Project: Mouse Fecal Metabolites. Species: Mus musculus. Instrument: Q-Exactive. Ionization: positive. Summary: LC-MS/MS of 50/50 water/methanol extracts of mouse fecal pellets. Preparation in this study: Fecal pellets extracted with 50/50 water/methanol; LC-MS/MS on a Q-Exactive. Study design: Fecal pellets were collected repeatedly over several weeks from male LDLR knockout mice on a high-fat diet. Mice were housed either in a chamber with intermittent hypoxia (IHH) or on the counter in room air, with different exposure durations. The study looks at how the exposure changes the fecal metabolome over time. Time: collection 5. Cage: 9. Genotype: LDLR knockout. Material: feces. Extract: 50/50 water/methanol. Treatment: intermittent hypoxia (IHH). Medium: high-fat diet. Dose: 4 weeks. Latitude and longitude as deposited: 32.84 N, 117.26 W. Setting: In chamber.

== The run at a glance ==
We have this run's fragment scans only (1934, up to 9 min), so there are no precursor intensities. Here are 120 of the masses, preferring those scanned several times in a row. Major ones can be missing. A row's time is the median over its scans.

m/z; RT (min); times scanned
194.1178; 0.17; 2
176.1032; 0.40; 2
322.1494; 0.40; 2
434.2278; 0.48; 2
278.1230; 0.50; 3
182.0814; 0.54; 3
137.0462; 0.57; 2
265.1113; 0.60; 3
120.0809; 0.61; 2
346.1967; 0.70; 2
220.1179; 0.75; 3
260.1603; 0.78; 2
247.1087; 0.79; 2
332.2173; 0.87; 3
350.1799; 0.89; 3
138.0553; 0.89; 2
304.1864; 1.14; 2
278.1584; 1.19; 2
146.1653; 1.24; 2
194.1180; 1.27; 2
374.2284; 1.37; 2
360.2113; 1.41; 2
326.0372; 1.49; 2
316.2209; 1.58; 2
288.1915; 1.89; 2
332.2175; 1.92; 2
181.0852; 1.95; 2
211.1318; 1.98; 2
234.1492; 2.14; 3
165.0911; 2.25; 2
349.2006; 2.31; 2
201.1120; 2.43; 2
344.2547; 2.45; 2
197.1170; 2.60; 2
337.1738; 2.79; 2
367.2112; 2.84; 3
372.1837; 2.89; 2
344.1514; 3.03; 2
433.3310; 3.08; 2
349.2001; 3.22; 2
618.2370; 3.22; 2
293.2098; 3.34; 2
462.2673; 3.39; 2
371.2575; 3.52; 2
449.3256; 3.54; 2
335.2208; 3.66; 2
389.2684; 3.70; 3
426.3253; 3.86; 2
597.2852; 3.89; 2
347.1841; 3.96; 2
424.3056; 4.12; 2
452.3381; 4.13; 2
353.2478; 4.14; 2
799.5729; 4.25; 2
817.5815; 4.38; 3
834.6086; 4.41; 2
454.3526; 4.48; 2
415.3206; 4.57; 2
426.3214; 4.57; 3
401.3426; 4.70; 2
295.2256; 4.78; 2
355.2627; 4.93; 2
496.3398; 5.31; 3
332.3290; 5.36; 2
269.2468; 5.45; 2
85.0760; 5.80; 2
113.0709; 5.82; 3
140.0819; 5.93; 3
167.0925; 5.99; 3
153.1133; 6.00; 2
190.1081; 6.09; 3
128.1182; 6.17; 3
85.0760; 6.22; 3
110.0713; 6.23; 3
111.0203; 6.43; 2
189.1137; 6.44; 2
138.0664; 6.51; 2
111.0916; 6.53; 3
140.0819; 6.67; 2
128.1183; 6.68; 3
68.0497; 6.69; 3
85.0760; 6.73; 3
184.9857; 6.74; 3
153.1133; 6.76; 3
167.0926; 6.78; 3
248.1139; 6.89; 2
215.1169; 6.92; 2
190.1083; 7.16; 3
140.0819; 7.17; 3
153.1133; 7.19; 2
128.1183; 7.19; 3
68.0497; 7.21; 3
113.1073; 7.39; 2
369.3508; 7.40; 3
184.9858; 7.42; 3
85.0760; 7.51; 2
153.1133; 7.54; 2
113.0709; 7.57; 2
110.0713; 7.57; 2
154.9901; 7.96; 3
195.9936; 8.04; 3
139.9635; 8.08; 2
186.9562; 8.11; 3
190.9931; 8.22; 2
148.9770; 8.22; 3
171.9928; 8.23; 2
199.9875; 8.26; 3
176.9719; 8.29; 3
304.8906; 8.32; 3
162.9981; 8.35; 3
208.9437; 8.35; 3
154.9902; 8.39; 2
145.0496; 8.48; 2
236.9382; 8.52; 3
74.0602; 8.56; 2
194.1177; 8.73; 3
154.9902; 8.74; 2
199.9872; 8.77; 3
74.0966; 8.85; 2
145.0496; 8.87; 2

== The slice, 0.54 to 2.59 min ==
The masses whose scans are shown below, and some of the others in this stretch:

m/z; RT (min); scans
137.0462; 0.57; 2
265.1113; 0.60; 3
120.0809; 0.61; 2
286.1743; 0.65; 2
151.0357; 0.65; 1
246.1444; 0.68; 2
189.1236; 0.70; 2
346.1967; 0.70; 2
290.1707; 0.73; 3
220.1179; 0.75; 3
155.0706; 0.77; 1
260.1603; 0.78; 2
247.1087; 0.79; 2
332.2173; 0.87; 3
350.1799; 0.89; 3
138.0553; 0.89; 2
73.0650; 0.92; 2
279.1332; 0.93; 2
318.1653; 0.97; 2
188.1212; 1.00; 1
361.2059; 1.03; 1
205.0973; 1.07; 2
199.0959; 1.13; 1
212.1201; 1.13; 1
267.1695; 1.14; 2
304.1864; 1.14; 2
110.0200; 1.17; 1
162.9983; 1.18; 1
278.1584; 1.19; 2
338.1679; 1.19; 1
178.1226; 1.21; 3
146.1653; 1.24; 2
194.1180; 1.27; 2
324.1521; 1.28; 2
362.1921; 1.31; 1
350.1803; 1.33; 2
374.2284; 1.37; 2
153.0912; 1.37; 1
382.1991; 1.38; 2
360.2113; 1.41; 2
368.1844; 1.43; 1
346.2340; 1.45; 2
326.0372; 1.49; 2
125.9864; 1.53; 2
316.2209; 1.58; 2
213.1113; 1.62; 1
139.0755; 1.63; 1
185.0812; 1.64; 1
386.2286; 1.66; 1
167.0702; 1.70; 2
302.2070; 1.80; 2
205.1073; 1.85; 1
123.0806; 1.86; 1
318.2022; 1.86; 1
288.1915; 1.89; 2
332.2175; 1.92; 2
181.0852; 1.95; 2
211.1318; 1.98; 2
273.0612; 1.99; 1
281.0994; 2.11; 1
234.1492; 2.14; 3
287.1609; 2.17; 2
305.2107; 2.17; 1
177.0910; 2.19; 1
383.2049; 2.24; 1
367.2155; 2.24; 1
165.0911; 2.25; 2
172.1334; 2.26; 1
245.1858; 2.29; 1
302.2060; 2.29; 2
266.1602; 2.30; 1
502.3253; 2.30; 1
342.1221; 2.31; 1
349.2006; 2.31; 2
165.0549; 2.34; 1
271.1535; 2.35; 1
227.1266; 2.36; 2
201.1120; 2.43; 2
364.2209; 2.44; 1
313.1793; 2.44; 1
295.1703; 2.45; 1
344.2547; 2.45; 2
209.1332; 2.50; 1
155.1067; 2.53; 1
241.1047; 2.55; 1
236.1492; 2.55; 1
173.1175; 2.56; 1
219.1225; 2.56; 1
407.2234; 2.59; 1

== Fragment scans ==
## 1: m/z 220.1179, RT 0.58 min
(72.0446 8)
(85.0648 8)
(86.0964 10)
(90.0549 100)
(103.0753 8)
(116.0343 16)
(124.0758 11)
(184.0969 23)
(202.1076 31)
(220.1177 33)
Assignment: pantothenic acid, C9H17NO5, [M+H]+, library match (level 2). SMILES C(=O)(O)CCNC(=O)C(O)C(C)(C)CO

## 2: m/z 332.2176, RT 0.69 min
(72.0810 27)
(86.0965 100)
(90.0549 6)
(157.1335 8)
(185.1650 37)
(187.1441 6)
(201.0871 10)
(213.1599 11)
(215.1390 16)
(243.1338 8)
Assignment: Likely formula C15H29N3O5 ([M+H]+, ion C15H30N3O5+). Estimated probability 0.97.

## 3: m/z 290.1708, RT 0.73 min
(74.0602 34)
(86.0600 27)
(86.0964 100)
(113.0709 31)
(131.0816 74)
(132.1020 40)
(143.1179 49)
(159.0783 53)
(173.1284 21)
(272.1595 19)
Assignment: Likely formula C12H23N3O5 ([M+H]+, ion C12H24N3O5+). Estimated probability 1.00.

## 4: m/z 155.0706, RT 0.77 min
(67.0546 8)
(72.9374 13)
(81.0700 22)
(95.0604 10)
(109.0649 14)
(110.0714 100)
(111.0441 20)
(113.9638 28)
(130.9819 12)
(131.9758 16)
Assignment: The ion is C8H11O3+. Estimated probability 0.99.

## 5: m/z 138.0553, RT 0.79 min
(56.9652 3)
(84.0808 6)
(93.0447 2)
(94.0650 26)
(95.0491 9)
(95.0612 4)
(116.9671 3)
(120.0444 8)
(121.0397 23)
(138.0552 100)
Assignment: The ion is C7H8NO2+. Estimated probability 1.00.

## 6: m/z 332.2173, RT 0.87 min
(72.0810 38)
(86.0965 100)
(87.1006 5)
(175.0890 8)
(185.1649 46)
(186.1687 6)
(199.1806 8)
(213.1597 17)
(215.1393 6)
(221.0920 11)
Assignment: Likely formula C15H29N3O5 ([M+H]+, ion C15H30N3O5+). Estimated probability 0.98.
Structure candidates for C15H29N3O5 [M+H]+, most likely first:
- Leu-Val-Thr, CC(C)CC(N)C(=O)NC(C(=O)NC(C(=O)O)C(C)O)C(C)C: 0.09
- Ile-Val-Thr, CCC(C)C(N)C(=O)NC(C(=O)NC(C(=O)O)C(C)O)C(C)C: 0.03
- other: 0.88

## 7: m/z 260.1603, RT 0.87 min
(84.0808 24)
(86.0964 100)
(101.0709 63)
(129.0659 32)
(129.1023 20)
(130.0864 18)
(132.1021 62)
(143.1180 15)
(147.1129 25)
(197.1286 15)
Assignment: Likely formula C11H21N3O4 ([M+H]+, ion C11H22N3O4+). Estimated probability 0.97. Likely class: Carboxylic acids and derivatives.

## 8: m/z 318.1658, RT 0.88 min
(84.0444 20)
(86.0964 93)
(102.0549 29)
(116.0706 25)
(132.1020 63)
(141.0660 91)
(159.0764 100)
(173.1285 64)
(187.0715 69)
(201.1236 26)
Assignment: Likely formula C13H23N3O6 ([M+H]+, ion C13H24N3O6+). Estimated probability 0.99.
Structure candidates for C13H23N3O6 [M+H]+, most likely first:
- Gly-Glu-Ile, CCC(C)C(NC(=O)C(CCC(=O)O)NC(=O)CN)C(=O)O: 0.10
- Gly-Glu-Leu, CC(C)CC(NC(=O)C(CCC(=O)O)NC(=O)CN)C(=O)O: 0.09
- other: 0.81

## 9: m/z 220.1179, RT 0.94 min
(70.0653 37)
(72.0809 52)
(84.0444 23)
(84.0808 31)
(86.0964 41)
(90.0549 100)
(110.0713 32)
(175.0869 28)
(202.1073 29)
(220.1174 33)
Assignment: Likely formula C9H17NO5 ([M+H]+, ion C9H18NO5+). Estimated probability 0.96.
Structure candidates for C9H17NO5 [M+H]+, most likely first:
- pantothenic acid, CC(C)(CO)C(O)C(=O)NCCC(=O)O: 0.34
- 2-[(2,4-dihydroxy-3,3-dimethylbutanoyl)amino]propanoic acid, CC(NC(=O)C(O)C(C)(C)CO)C(=O)O: 0.05
- other: 0.61

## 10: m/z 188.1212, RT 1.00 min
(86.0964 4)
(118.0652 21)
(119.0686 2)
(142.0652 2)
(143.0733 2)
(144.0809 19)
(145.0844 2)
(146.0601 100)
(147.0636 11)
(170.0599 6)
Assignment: Unknown.

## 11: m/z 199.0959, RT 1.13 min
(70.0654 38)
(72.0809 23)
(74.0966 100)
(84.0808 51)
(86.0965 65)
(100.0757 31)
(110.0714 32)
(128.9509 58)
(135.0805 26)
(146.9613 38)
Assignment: Neutral losses: CH2O2 + H2O to 135.0805. Low-mass fragments fit 70.0654 C4H8N+.

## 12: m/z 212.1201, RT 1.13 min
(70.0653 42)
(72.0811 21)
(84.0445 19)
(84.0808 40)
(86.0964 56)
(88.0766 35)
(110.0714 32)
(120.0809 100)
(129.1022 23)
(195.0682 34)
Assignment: Low-mass fragments fit 120.0809 C8H10N+, 86.0964 C5H12N+, 84.0808 C5H10N+, 72.0811 C4H10N+, 70.0653 C4H8N+.

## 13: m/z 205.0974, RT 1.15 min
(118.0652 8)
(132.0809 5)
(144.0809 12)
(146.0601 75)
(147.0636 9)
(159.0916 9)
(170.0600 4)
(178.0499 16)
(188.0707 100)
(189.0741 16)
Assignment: [M+H]+ of Tryptophan (C11H12N2O2); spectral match. NC(Cc1c[nH]c2ccccc12)C(=O)O The isomer O=C(O)CNCc1c[nH]c2ccccc12 fits about as well.

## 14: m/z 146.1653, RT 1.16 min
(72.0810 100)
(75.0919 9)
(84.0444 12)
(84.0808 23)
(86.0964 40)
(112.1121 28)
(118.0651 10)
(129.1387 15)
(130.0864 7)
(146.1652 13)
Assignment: [M+H]+ of C7H19N3: spermidine, NCCCCNCCCN. Estimated probability 0.91. Likely class: Organonitrogen compounds.
Structure candidates for C7H19N3 [M+H]+, most likely first:
- spermidine, NCCCCNCCCN: 0.91
- other: 0.09

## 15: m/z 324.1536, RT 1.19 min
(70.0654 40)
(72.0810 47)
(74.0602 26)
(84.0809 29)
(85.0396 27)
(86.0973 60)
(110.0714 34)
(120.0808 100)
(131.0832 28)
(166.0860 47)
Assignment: Likely formula C15H21N3O5 ([M+H]+, ion C15H22N3O5+). Estimated probability 0.98.
Structure candidates for C15H21N3O5 [M+H]+, most likely first:
- Gly-Thr-Phe, CC(O)C(NC(=O)CN)C(=O)NC(Cc1ccccc1)C(=O)O: 0.22
- Thr-Gly-Phe, CC(O)C(N)C(=O)NCC(=O)NC(Cc1ccccc1)C(=O)O: 0.05
- other: 0.73

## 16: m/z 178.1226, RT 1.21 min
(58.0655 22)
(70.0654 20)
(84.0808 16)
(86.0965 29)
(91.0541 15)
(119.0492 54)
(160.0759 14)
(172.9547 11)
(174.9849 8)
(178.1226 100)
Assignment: The ion is C11H16NO+. Estimated probability 0.99. Likely class: Benzene and substituted derivatives.
Structure candidates for C11H16NO [M]+, most likely first:
- (2-formylphenyl)methyl-trimethylazanium, C[N+](C)(C)Cc1ccccc1C=O: 0.28
- (3-formylphenyl)methyl-trimethylazanium, C[N+](C)(C)Cc1cccc(C=O)c1: 0.22
- trimethyl(phenacyl)azanium, C[N+](C)(C)CC(=O)c1ccccc1: 0.10
- other: 0.40

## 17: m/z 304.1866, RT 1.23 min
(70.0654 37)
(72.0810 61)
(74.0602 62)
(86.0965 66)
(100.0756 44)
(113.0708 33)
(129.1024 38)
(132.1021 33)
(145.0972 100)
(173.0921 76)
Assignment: Likely formula C13H25N3O5 ([M+H]+, ion C13H26N3O5+). Estimated probability 0.94.

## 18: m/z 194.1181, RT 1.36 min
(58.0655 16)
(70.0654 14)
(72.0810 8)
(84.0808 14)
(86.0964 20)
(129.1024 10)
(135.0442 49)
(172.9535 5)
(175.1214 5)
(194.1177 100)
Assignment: The ion is C11H16NO2+. Estimated probability 0.99.

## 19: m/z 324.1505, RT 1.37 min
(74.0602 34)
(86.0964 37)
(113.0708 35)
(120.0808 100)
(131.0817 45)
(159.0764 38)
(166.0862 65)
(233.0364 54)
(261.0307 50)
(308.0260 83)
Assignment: Low-mass fragments fit 120.0808 C8H10N+, 113.0708 C5H9N2O+, 86.0964 C5H12N+, 74.0602 C3H8NO+.

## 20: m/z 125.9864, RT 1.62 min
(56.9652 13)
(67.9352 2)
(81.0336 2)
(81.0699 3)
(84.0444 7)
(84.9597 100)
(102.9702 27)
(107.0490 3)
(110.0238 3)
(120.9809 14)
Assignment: Probably not a sample metabolite as such: calcium adduct ion, CaC3H4NO2+. Estimated probability 0.65.

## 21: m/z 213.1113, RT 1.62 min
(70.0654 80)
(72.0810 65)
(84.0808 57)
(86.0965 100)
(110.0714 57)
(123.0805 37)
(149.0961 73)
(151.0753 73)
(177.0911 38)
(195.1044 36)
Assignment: Neutral losses: 2 H2O to 177.0911, CH2O2 + H2O to 149.0961. Low-mass fragments fit 84.0808 C5H10N+, 72.0810 C4H10N+, 70.0654 C4H8N+.

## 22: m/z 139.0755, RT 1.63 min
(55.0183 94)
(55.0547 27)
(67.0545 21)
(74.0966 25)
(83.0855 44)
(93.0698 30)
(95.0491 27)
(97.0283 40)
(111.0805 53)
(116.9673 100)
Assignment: Neutral losses: CO to 111.0805, C3H6 to 97.0283, CH2O2 to 93.0698. Low-mass fragments fit 93.0698 C7H9+, 83.0855 C6H11+, 74.0966 C4H12N+, 55.0547 C4H7+, 55.0183 C3H3O+.

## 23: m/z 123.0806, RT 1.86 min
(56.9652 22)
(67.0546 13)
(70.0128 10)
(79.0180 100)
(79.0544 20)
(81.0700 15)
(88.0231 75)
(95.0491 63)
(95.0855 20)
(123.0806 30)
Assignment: The ion is C8H11O+. May be an in-source fragment. Estimated probability 1.00.

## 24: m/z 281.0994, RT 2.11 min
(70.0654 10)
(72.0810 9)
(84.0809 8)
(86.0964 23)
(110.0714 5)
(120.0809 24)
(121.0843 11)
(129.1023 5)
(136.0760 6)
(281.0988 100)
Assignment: Low-mass fragments fit 120.0809 C8H10N+, 86.0964 C5H12N+, 84.0809 C5H10N+, 72.0810 C4H10N+, 70.0654 C4H8N+.

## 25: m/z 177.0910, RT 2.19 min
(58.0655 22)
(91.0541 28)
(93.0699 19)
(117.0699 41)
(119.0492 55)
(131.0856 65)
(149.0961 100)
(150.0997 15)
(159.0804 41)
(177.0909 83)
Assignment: The ion is C11H13O2+. Estimated probability 1.00.

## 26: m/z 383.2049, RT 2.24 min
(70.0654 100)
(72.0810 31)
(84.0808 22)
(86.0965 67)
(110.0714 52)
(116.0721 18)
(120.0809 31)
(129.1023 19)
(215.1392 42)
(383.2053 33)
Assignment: Ion formula probably C16H27N6O5+. Estimated probability 0.51.

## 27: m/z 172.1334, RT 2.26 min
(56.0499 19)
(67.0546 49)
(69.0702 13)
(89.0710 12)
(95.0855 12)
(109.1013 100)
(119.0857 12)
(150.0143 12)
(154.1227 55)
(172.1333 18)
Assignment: The ion is C9H18NO2+. Estimated probability 1.00.

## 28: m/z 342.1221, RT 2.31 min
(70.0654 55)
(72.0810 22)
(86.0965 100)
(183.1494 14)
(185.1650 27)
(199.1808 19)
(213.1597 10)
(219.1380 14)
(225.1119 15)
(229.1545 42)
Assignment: Low-mass fragments fit 86.0965 C5H12N+, 72.0810 C4H10N+, 70.0654 C4H8N+.

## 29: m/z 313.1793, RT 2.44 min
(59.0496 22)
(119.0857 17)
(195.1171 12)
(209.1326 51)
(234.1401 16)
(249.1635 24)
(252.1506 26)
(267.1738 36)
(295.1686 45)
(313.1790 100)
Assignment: Level 4: C20H25O3+.

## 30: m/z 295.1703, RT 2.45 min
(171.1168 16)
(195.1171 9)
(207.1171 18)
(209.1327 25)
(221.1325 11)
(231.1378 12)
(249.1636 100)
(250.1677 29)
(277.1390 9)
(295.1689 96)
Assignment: The ion is C20H23O2+. Estimated probability 0.98.
Structure candidates for C20H22O2 [M+H]+, most likely first:
- C=C(C)c1ccc2c(c1)CCC1C3=C(CCC21C)C(=O)OC3: 0.24
- MF-EA-705alpha, C=CC=Cc1cc(C)ccc1C(C)=CC=CC=CCC(=O)O: 0.04
- other: 0.72

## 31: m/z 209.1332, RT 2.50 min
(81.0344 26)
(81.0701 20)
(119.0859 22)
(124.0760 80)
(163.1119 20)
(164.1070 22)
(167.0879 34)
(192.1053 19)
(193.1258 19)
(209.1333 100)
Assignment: Not annotated.

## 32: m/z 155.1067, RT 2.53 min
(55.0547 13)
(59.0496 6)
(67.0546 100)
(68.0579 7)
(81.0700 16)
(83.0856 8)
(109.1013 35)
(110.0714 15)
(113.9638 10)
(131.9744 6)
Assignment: The ion is C9H15O2+. May be an in-source fragment. Estimated probability 1.00.

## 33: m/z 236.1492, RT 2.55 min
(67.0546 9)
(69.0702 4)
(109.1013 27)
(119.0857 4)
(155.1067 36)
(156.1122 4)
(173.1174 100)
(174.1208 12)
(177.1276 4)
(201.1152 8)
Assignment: Likely formula C10H18O5 ([M+NH4]+, ion C10H22NO5+). Estimated probability 0.97.
Structure candidates for C10H18O5 [M+NH4]+, most likely first:
- 2-Hydroxydecanedioic acid, O=C(O)CCCCCCCC(O)C(=O)O: 0.24
- other: 0.76

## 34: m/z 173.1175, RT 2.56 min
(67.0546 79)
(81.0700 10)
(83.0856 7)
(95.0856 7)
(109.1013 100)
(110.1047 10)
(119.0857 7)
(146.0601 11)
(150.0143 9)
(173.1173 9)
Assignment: The ion is C9H17O3+. May be an in-source fragment. Estimated probability 1.00.

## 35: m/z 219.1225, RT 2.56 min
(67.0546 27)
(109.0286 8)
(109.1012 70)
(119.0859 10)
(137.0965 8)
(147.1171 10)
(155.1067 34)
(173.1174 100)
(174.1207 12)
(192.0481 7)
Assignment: Appears at about the same time as scan 33, and together they fit one molecule, C10H18O5, as [M+NH4]+ there and [M+H]+ here. Neutral losses: CH2O2 to 173.1174, CH2O2 + H2O to 155.1067. Tentatively 2-Hydroxydecanedioic acid, O=C(O)CCCCCCCC(O)C(=O)O (C10H18O5, [M+H]+). Estimated probability 0.56.
Structure candidates for C10H18O5 [M+H]+, most likely first:
- 2-Hydroxydecanedioic acid, O=C(O)CCCCCCCC(O)C(=O)O: 0.56
- other: 0.44

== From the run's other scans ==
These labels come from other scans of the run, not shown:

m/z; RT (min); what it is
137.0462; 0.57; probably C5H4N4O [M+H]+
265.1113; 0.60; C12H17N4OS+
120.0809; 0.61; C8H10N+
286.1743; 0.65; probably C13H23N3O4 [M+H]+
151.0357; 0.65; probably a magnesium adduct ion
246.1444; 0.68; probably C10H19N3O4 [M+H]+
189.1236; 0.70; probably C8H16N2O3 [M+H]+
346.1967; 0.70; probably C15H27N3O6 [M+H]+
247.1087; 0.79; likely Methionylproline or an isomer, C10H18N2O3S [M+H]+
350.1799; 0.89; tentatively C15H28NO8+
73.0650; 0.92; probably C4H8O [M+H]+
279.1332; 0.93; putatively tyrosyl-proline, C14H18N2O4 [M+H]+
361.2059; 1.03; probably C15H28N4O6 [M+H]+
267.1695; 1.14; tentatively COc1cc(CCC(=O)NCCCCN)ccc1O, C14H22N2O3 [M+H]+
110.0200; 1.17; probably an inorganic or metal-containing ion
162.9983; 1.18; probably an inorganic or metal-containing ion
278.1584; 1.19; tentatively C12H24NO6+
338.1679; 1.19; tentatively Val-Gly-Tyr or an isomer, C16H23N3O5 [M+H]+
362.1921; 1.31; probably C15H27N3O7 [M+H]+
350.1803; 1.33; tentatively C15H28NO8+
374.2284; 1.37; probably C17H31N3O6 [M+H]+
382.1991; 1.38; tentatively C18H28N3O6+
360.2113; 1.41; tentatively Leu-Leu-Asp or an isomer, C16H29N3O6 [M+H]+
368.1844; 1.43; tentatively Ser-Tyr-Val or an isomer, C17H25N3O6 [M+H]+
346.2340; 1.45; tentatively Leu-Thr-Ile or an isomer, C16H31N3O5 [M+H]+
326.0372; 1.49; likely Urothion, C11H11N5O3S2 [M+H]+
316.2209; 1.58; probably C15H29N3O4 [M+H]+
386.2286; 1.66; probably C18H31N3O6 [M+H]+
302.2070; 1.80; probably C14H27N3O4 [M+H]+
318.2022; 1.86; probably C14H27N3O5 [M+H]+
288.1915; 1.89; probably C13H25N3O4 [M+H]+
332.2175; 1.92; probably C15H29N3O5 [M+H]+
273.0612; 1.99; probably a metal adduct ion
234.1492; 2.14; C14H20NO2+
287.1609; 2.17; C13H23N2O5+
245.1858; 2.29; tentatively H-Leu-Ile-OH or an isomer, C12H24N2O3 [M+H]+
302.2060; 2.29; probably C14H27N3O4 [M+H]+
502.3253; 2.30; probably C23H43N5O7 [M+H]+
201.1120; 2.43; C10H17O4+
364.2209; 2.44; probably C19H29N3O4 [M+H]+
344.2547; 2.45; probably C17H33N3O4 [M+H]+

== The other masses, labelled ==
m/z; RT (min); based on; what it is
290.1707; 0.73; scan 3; probably C12H23N3O5 [M+H]+
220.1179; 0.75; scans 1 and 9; putatively pantothenic acid, C9H17NO5 [M+H]+
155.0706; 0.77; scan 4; C8H11O3+
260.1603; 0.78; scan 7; probably C11H21N3O4 [M+H]+
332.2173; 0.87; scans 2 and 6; probably C15H29N3O5 [M+H]+
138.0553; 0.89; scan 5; C7H8NO2+
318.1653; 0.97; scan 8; probably C13H23N3O6 [M+H]+
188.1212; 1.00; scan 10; unlabelled
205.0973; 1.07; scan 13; putatively Tryptophan or an isomer, C11H12N2O2 [M+H]+
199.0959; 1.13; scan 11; unlabelled
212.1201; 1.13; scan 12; unlabelled
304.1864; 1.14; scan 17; probably C13H25N3O5 [M+H]+
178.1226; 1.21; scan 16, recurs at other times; C11H16NO+ (perhaps background, or a peak's tail)
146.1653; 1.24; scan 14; spermidine, C7H19N3 [M+H]+
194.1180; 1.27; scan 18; C11H16NO2+
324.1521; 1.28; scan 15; probably C15H21N3O5 [M+H]+
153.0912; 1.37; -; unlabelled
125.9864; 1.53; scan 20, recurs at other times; probably a calcium adduct ion (perhaps background, or a peak's tail)
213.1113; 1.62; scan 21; unlabelled
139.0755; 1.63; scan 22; unlabelled
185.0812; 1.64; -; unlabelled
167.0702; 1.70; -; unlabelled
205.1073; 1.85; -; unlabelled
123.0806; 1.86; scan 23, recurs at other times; C8H11O+ (perhaps background, or a peak's tail)
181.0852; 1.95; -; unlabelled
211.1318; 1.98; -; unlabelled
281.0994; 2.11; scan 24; unlabelled
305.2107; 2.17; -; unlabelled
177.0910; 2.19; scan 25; C11H13O2+
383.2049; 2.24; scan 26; tentatively C16H27N6O5+
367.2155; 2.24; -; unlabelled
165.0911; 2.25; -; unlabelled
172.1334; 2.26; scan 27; C9H18NO2+
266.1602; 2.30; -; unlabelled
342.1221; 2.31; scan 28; unlabelled
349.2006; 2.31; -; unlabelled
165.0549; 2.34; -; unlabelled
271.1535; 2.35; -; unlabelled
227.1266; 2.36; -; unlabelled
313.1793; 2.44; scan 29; C20H25O3+
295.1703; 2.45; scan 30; C20H23O2+
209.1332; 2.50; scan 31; unlabelled
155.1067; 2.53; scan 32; C9H15O2+
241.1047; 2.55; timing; probably [M+Na]+ of the molecule that gives 219.1225 (tentatively 2-Hydroxydecanedioic acid)
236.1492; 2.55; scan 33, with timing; probably [M+NH4]+ of the molecule that gives 219.1225 (tentatively 2-Hydroxydecanedioic acid)
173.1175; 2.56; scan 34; C9H17O3+
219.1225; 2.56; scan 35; tentatively 2-Hydroxydecanedioic acid, C10H18O5 [M+H]+
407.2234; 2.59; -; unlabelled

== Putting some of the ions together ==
- At 2.56 min, 3 masses probably come from one molecule, tentatively 2-Hydroxydecanedioic acid (C10H18O5): 219.1225 [M+H]+, 241.1047 [M+Na]+ and 236.1492 [M+NH4]+.